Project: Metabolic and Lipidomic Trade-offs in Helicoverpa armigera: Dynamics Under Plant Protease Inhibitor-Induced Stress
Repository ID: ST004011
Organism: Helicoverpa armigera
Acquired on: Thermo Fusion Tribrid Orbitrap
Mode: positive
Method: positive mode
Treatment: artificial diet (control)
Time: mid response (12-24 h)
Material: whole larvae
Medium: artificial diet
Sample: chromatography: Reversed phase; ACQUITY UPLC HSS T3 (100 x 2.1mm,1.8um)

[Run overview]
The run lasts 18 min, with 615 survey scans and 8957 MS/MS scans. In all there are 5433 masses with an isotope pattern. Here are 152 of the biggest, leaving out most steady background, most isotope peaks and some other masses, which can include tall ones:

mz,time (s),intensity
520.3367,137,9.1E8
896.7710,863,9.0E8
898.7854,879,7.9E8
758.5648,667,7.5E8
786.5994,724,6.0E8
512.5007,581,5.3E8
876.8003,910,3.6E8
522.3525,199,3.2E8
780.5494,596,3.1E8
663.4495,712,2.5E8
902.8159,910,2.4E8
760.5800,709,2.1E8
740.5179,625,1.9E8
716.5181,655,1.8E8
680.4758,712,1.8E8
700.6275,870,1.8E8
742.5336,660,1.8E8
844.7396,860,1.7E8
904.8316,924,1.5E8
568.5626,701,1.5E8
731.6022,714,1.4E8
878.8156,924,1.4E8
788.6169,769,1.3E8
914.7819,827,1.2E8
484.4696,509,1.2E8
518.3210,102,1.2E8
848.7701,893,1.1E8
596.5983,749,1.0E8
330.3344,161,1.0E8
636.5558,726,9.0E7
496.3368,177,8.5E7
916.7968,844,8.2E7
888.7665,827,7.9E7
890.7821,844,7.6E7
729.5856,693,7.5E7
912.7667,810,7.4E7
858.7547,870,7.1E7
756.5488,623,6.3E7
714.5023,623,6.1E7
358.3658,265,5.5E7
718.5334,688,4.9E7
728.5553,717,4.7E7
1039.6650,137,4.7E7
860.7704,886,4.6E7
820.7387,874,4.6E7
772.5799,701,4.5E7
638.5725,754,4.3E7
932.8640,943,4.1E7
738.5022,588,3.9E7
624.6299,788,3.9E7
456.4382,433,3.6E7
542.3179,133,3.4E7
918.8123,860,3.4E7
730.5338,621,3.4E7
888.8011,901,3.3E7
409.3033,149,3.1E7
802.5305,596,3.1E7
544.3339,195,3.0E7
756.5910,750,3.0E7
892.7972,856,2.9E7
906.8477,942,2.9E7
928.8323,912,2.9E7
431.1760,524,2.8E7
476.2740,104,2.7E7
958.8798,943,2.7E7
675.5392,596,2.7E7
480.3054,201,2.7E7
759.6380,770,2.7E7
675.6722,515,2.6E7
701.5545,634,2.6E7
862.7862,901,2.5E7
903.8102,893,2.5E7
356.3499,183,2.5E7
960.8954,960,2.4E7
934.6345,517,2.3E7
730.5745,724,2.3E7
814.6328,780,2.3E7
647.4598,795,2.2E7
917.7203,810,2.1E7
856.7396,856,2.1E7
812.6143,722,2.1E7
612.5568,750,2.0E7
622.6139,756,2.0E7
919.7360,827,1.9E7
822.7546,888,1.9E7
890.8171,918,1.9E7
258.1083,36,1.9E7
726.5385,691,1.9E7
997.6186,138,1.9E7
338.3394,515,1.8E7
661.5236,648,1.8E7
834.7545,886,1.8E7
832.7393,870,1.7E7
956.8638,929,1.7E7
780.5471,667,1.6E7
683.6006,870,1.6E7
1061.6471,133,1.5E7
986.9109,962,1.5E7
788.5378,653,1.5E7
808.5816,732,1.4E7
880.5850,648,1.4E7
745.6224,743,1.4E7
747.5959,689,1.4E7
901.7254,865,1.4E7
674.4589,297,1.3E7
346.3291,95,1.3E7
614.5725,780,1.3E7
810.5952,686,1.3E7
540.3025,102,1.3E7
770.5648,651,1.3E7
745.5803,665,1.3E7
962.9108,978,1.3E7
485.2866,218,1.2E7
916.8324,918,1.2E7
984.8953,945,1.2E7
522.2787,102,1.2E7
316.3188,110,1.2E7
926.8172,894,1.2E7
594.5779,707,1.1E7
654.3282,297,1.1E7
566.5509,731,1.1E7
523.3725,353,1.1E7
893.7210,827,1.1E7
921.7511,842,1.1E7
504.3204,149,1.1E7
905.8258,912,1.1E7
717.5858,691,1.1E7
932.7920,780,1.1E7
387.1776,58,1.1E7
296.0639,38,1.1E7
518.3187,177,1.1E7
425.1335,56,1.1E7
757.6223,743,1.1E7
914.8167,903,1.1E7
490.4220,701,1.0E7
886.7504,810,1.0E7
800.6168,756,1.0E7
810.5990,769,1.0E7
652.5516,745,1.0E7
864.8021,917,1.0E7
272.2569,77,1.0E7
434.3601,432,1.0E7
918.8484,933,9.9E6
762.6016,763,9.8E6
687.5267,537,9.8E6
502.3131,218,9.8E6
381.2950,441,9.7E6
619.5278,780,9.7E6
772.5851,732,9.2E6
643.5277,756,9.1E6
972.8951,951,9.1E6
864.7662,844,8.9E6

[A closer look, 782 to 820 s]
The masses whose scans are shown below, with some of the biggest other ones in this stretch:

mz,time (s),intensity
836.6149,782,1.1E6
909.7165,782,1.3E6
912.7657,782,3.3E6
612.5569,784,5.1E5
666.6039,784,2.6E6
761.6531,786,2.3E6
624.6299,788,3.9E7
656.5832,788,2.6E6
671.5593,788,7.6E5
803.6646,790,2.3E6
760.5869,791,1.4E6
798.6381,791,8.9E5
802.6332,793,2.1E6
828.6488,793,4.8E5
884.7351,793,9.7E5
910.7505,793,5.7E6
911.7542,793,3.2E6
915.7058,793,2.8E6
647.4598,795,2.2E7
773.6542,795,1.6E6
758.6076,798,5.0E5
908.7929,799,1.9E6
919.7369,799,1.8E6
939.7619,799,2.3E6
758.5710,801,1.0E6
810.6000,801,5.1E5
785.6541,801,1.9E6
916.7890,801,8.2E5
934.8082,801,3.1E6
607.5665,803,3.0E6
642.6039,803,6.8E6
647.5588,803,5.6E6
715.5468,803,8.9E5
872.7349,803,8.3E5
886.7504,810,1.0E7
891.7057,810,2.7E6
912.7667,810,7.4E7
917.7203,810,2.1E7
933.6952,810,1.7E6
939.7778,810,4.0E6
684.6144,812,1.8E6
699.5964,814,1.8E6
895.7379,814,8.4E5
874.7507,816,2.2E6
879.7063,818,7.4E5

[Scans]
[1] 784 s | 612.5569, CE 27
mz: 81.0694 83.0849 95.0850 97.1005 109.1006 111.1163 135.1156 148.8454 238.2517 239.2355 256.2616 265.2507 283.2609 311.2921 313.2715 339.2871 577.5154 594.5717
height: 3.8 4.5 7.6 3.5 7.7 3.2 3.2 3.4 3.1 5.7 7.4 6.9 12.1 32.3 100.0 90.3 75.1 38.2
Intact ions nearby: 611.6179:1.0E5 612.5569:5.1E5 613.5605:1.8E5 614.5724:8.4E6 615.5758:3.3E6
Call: Fragments are those of a diacylglycerol. Mass fits DG 16:0_18:1, C37H70O5, as [M+NH4]+.
Annotated peaks: m/z 83.0849 C6H11+; m/z 95.0850 C7H11+; m/z 109.1006 C8H13+; m/z 239.2355 C16H31O+; m/z 256.2616 C16H34NO+; m/z 265.2507 C18H33O+; m/z 283.2609 C18H35O2+; m/z 311.2921 C20H39O2+; m/z 313.2715 C19H37O3+; m/z 339.2871 C21H39O3+; m/z 577.5154 C37H69O4+ (loss of H2O + NH3)

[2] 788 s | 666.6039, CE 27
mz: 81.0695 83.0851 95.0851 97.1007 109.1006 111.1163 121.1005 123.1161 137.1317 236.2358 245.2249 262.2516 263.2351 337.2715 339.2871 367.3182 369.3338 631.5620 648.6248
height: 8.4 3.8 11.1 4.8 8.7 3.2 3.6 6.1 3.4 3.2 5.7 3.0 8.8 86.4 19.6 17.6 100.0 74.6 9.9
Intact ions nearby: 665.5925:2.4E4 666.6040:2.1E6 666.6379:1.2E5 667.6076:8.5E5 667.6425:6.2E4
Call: Fragments are those of a diacylglycerol. Mass fits DG 18:2_20:0, C41H76O5, as [M+NH4]+.
Annotated peaks: m/z 81.0695 C6H9+; m/z 95.0851 C7H11+; m/z 97.1007 C7H13+; m/z 109.1006 C8H13+; m/z 123.1161 C9H15+; m/z 245.2249 C18H29+; m/z 263.2351 C18H31O+; m/z 337.2715 C21H37O3+; m/z 339.2871 C21H39O3+; m/z 367.3182 C23H43O3+; m/z 369.3338 C23H45O3+; m/z 631.5620 C41H75O4+ (loss of H2O + NH3)

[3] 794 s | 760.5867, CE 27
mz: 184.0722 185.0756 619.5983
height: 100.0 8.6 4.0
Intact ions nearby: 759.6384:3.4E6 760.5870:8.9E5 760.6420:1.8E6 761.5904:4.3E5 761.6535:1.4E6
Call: Ion C42H83NO8P+, likely [M+H]+ of C42H82NO8P; structure open. Class: Glycerophospholipids.
Annotated peaks: m/z 184.0722 C5H15NO4P+; m/z 619.5983 C41H79O3+

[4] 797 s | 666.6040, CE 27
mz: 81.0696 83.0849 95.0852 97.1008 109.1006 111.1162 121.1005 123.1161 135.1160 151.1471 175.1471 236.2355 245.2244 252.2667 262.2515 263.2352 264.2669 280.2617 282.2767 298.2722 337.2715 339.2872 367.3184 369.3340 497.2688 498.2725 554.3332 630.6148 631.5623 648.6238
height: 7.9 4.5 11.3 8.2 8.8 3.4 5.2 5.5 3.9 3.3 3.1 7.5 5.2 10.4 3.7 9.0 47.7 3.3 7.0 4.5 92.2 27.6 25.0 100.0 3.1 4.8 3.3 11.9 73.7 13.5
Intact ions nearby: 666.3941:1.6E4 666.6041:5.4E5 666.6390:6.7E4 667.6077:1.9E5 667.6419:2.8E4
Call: Composition C41H80NO5+; not identified further. Class: Glycerolipids.
Annotated peaks: m/z 81.0696 C6H9+; m/z 83.0849 C6H11+; m/z 95.0852 C7H11+; m/z 97.1008 C7H13+; m/z 109.1006 C8H13+; m/z 121.1005 C9H13+; m/z 123.1161 C9H15+; m/z 236.2355 C16H30N+; m/z 245.2244 C18H29+; m/z 252.2667 C17H34N+; m/z 263.2352 C18H31O+; m/z 264.2669 C18H34N+; m/z 282.2767 C18H36NO+; m/z 298.2722 C18H36NO2+; m/z 337.2715 C21H37O3+; m/z 339.2872 C21H39O3+; m/z 367.3184 C23H43O3+; m/z 369.3340 C23H45O3+; m/z 631.5623 C41H75O4+ (loss of H2O + NH3)

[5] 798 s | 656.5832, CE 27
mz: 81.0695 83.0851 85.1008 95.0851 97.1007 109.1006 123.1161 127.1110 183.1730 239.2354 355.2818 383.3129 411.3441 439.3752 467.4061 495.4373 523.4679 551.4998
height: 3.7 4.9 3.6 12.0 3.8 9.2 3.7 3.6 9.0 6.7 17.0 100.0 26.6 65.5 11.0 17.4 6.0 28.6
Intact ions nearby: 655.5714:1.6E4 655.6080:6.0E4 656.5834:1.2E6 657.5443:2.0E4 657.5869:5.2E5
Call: [M+NH4]+ of TG 36:0, C39H74O6 (rule-based lipid annotation).
Annotated peaks: m/z 83.0851 C6H11+; m/z 95.0851 C7H11+; m/z 109.1006 C8H13+; m/z 183.1730 C12H23O+; m/z 239.2354 C16H31O+; m/z 355.2818 C21H39O4+; m/z 383.3129 C23H43O4+; m/z 411.3441 C25H47O4+; m/z 439.3752 C27H51O4+; m/z 467.4061 C29H55O4+; m/z 495.4373 C31H59O4+; m/z 523.4679 C33H63O4+; m/z 551.4998 C35H67O4+

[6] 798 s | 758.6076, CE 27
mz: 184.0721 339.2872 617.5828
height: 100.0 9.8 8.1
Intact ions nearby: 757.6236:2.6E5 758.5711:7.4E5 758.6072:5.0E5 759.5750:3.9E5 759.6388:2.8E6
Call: Composition C43H85NO7P+; not identified further. Class: Glycerophospholipids.
Annotated peaks: m/z 184.0721 C5H15NO4P+; m/z 339.2872 C21H39O3+; m/z 617.5828 C41H77O3+

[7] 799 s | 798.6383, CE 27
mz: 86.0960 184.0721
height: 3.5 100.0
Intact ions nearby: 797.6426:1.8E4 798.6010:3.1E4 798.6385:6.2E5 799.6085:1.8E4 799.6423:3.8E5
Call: Ion C46H89NO7P+, likely [M+H]+ of C46H88NO7P; structure open.
Annotated peaks: m/z 184.0721 C5H15NO4P+

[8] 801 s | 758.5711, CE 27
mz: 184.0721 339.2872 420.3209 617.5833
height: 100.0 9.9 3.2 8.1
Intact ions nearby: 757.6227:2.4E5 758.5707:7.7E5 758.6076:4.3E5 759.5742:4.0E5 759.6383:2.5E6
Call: Fragments are those of a phosphatidylcholine. Mass fits PC 34:2, C42H80NO8P, as [M+H]+.
Annotated peaks: m/z 184.0721 C5H15NO4P+; m/z 339.2872 C21H39O3+; m/z 617.5833 C41H77O3+

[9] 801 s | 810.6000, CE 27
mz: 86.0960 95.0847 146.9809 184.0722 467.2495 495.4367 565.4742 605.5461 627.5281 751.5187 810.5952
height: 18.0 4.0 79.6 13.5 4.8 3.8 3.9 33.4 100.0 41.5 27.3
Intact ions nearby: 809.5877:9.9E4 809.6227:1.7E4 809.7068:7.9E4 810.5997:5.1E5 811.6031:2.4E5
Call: Lipid PC 36:1 (C44H86NO8P, [M+Na]+); chains and positions are not fixed. Another ion of the same compound would help confirm this.
Annotated peaks: m/z 86.0960 C5H12N+; m/z 146.9809 C2H5NaO4P+; m/z 467.2495 C23H41NaO6P+; m/z 751.5187 C41H77NaO8P+ (loss of C3H9N); m/z 810.5952 C44H86NNaO8P+ precursor

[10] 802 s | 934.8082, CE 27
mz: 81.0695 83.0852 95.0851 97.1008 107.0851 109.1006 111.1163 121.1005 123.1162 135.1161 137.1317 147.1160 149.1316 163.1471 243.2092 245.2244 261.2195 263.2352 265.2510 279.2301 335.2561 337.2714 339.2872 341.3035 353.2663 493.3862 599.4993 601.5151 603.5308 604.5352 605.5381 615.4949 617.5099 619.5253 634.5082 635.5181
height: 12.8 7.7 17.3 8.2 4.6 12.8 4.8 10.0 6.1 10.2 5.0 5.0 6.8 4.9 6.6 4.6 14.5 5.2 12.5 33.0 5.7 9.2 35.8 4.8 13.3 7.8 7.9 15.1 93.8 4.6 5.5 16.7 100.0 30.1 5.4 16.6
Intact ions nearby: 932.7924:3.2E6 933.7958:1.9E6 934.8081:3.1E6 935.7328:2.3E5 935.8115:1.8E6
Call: Tentative composition C57H108NO8+.
Annotated peaks: m/z 81.0695 C6H9+; m/z 83.0852 C6H11+; m/z 95.0851 C7H11+; m/z 97.1008 C7H13+; m/z 107.0851 C8H11+; m/z 109.1006 C8H13+; m/z 111.1163 C8H15+; m/z 121.1005 C9H13+; m/z 123.1162 C9H15+; m/z 135.1161 C10H15+; m/z 137.1317 C10H17+; m/z 147.1160 C11H15+; m/z 149.1316 C11H17+; m/z 163.1471 C12H19+; m/z 243.2092 C18H27+; m/z 245.2244 C18H29+; m/z 261.2195 C18H29O+; m/z 263.2352 C18H31O+; m/z 265.2510 C18H33O+; m/z 279.2301 C18H31O2+; m/z 335.2561 C21H35O3+; m/z 337.2714 C21H37O3+; m/z 339.2872 C21H39O3+; m/z 341.3035 C21H41O3+; m/z 353.2663 C21H37O4+; m/z 493.3862 C30H53O5+; m/z 601.5151 C39H69O4+; m/z 603.5308 C39H71O4+; m/z 617.5099 C39H69O5+; m/z 619.5253 C39H71O5+; m/z 634.5082 C38H68NO6+; m/z 635.5181 C39H71O6+

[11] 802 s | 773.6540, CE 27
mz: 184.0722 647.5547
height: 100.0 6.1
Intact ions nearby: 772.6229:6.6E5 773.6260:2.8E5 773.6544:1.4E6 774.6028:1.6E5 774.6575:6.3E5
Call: Lipid: SM 39:1;O2 (C44H89N2O6P, [M+H]+).
Annotated peaks: m/z 184.0722 C5H15NO4P+

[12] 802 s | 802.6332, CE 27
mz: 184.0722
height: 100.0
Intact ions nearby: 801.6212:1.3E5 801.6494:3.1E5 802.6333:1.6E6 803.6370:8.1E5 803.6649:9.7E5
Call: Fragments are those of a phosphatidylcholine. Mass fits PC 37:1, C45H88NO8P, as [M+H]+. Sum composition; the individual chains are not resolved.
Annotated peaks: m/z 184.0722 C5H15NO4P+

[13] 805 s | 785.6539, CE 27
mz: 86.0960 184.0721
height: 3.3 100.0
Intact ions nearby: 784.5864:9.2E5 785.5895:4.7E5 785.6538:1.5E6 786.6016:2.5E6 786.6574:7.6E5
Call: Level 3: SM 40:2;O2 | C45H89N2O6P | [M+H]+.
Annotated peaks: m/z 184.0721 C5H15NO4P+

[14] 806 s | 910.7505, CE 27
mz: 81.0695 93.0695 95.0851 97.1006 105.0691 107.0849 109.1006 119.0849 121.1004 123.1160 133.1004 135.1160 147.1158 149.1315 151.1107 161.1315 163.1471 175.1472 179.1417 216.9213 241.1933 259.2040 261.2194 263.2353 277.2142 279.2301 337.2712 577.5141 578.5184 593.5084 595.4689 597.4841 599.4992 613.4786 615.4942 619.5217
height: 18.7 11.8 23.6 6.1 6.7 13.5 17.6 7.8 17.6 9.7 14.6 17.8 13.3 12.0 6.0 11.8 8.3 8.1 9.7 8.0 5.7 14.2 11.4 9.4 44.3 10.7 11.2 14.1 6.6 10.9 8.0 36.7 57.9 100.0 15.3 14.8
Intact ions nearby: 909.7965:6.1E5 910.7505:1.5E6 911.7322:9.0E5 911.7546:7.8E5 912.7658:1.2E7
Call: Tentative composition C57H100NO7+.
Annotated peaks: m/z 81.0695 C6H9+; m/z 93.0695 C7H9+; m/z 95.0851 C7H11+; m/z 97.1006 C7H13+; m/z 105.0691 C8H9+; m/z 107.0849 C8H11+; m/z 109.1006 C8H13+; m/z 119.0849 C9H11+; m/z 121.1004 C9H13+; m/z 123.1160 C9H15+; m/z 133.1004 C10H13+; m/z 135.1160 C10H15+; m/z 147.1158 C11H15+; m/z 149.1315 C11H17+; m/z 151.1107 C10H15O+; m/z 161.1315 C12H17+; m/z 163.1471 C12H19+; m/z 175.1472 C13H19+; m/z 179.1417 C12H19O+; m/z 241.1933 C18H25+; m/z 259.2040 C18H27O+; m/z 261.2194 C18H29O+; m/z 263.2353 C18H31O+; m/z 277.2142 C18H29O2+; m/z 279.2301 C18H31O2+; m/z 337.2712 C21H37O3+; m/z 577.5141 C37H69O4+; m/z 593.5084 C37H69O5+; m/z 595.4689 C39H63O4+; m/z 597.4841 C39H65O4+; m/z 599.4992 C39H67O4+; m/z 613.4786 C39H65O5+; m/z 615.4942 C39H67O5+; m/z 619.5217 C39H71O5+

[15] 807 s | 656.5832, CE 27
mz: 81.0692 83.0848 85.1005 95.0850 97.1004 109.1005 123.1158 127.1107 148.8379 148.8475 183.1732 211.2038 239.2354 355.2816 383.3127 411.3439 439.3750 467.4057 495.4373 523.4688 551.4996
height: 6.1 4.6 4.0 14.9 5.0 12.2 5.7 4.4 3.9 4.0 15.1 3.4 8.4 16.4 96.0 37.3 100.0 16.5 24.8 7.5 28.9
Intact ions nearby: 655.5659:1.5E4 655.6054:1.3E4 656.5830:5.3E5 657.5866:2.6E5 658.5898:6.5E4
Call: Lipid: TG 36:0 (C39H74O6, [M+NH4]+).
Annotated peaks: m/z 81.0692 C6H9+; m/z 83.0848 C6H11+; m/z 85.1005 C6H13+; m/z 95.0850 C7H11+; m/z 97.1004 C7H13+; m/z 109.1005 C8H13+; m/z 123.1158 C9H15+; m/z 127.1107 C8H15O+; m/z 183.1732 C12H23O+; m/z 239.2354 C16H31O+; m/z 355.2816 C21H39O4+; m/z 383.3127 C23H43O4+; m/z 411.3439 C25H47O4+; m/z 439.3750 C27H51O4+; m/z 467.4057 C29H55O4+; m/z 495.4373 C31H59O4+; m/z 523.4688 C33H63O4+; m/z 551.4996 C35H67O4+

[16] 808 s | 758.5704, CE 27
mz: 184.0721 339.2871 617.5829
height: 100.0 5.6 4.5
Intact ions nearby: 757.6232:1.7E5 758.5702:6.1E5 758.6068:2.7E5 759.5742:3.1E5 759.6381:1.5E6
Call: PC 34:2, C42H80NO8P, [M+H]+; phosphatidylcholine by its class-specific fragments.
Annotated peaks: m/z 184.0721 C5H15NO4P+; m/z 339.2871 C21H39O3+; m/z 617.5829 C41H77O3+

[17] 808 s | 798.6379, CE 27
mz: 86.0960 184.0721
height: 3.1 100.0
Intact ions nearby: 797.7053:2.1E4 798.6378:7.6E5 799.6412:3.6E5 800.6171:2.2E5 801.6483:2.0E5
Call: Ion C46H89NO7P+, likely [M+H]+ of C46H88NO7P; structure open. Class: Glycerophospholipids.
Annotated peaks: m/z 184.0721 C5H15NO4P+

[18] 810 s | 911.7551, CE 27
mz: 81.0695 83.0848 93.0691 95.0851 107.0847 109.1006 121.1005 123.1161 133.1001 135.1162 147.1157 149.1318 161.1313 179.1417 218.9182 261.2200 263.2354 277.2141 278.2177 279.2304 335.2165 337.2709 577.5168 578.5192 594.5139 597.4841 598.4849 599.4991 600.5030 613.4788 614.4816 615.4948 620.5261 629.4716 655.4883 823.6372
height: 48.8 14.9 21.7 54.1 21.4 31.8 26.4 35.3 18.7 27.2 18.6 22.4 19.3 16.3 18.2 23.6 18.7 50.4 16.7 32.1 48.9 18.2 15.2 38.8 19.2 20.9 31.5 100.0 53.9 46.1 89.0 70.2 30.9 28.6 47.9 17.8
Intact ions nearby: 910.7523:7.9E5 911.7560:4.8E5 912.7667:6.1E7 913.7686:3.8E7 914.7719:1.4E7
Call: Composition C57H100NO7+; not identified further. Class: Glycerolipids. What was isolated is the M+1 isotope of that ion.

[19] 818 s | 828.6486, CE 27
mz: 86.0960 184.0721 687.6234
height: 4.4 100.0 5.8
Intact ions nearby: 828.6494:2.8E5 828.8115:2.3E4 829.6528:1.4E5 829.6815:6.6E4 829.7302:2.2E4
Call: Composition C47H91NO8P+; not identified further. Class: Glycerophospholipids.
Annotated peaks: m/z 86.0960 C5H12N+; m/z 184.0721 C5H15NO4P+; m/z 687.6234 C45H83O4+

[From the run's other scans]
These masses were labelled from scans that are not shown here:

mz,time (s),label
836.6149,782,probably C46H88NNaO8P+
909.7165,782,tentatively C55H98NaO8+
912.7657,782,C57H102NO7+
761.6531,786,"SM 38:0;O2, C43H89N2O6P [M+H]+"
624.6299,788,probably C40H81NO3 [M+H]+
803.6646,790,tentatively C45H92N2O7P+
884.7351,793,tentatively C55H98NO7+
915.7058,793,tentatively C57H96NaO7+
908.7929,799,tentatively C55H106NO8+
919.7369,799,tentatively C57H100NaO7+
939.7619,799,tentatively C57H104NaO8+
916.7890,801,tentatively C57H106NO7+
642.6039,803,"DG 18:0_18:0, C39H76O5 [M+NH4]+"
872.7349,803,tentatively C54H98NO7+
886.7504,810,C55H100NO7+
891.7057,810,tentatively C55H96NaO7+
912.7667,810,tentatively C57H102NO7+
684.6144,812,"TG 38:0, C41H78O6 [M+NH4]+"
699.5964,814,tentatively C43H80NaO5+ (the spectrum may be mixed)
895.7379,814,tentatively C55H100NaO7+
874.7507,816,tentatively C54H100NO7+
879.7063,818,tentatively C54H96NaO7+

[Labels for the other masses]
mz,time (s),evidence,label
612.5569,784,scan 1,"DG 16:0_18:1, C37H70O5 [M+NH4]+"
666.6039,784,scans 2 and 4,"DG 18:2_20:0, C41H76O5 [M+NH4]+"
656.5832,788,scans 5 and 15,"TG 36:0, C39H74O6 [M+NH4]+"
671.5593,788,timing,probably [M+Na]+ of the molecule that gives 666.6039 (DG 18:2_20:0)
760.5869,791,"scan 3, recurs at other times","probably C42H82NO8P [M+H]+ (perhaps background, or a peak's tail)"
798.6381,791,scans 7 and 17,probably C46H88NO7P [M+H]+
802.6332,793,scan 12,"PC 37:1, C45H88NO8P [M+H]+"
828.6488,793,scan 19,C47H91NO8P+
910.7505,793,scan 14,tentatively C57H100NO7+
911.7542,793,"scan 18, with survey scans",probably an isotope peak of 910.7505
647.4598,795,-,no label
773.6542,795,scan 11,"SM 39:1;O2, C44H89N2O6P [M+H]+"
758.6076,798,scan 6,C43H85NO7P+
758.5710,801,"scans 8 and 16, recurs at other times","PC 34:2, C42H80NO8P [M+H]+ (perhaps background, or a peak's tail)"
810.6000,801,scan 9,"likely PC 36:1, C44H86NO8P [M+Na]+"
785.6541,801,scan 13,"SM 40:2;O2, C45H89N2O6P [M+H]+"
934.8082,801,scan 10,tentatively C57H108NO8+
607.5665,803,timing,probably [M+H-H2O]+ of the molecule that gives 642.6039 (DG 18:0_18:0)
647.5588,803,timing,probably [M+Na]+ of the molecule that gives 642.6039 (DG 18:0_18:0)
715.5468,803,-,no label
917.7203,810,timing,probably [M+Na]+ of the molecule that gives 912.7667 (tentatively C57H98O7)
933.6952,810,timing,probably [M+K]+ of the molecule that gives 912.7667 (tentatively C57H98O7)
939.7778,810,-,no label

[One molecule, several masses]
- At 784 s, 2 masses probably come from one molecule, DG 18:2_20:0 (C41H76O5): 666.6039 [M+NH4]+ and 671.5593 [M+Na]+.
- At 803 s, 3 masses probably come from one molecule, DG 18:0_18:0 (C39H76O5): 642.6039 [M+NH4]+, 647.5588 [M+Na]+ and 607.5665 [M+H-H2O]+.
- At 810 s, 3 masses probably come from one molecule, C57H98O7: 912.7667 [M+NH4]+, 917.7203 [M+Na]+ and 933.6952 [M+K]+.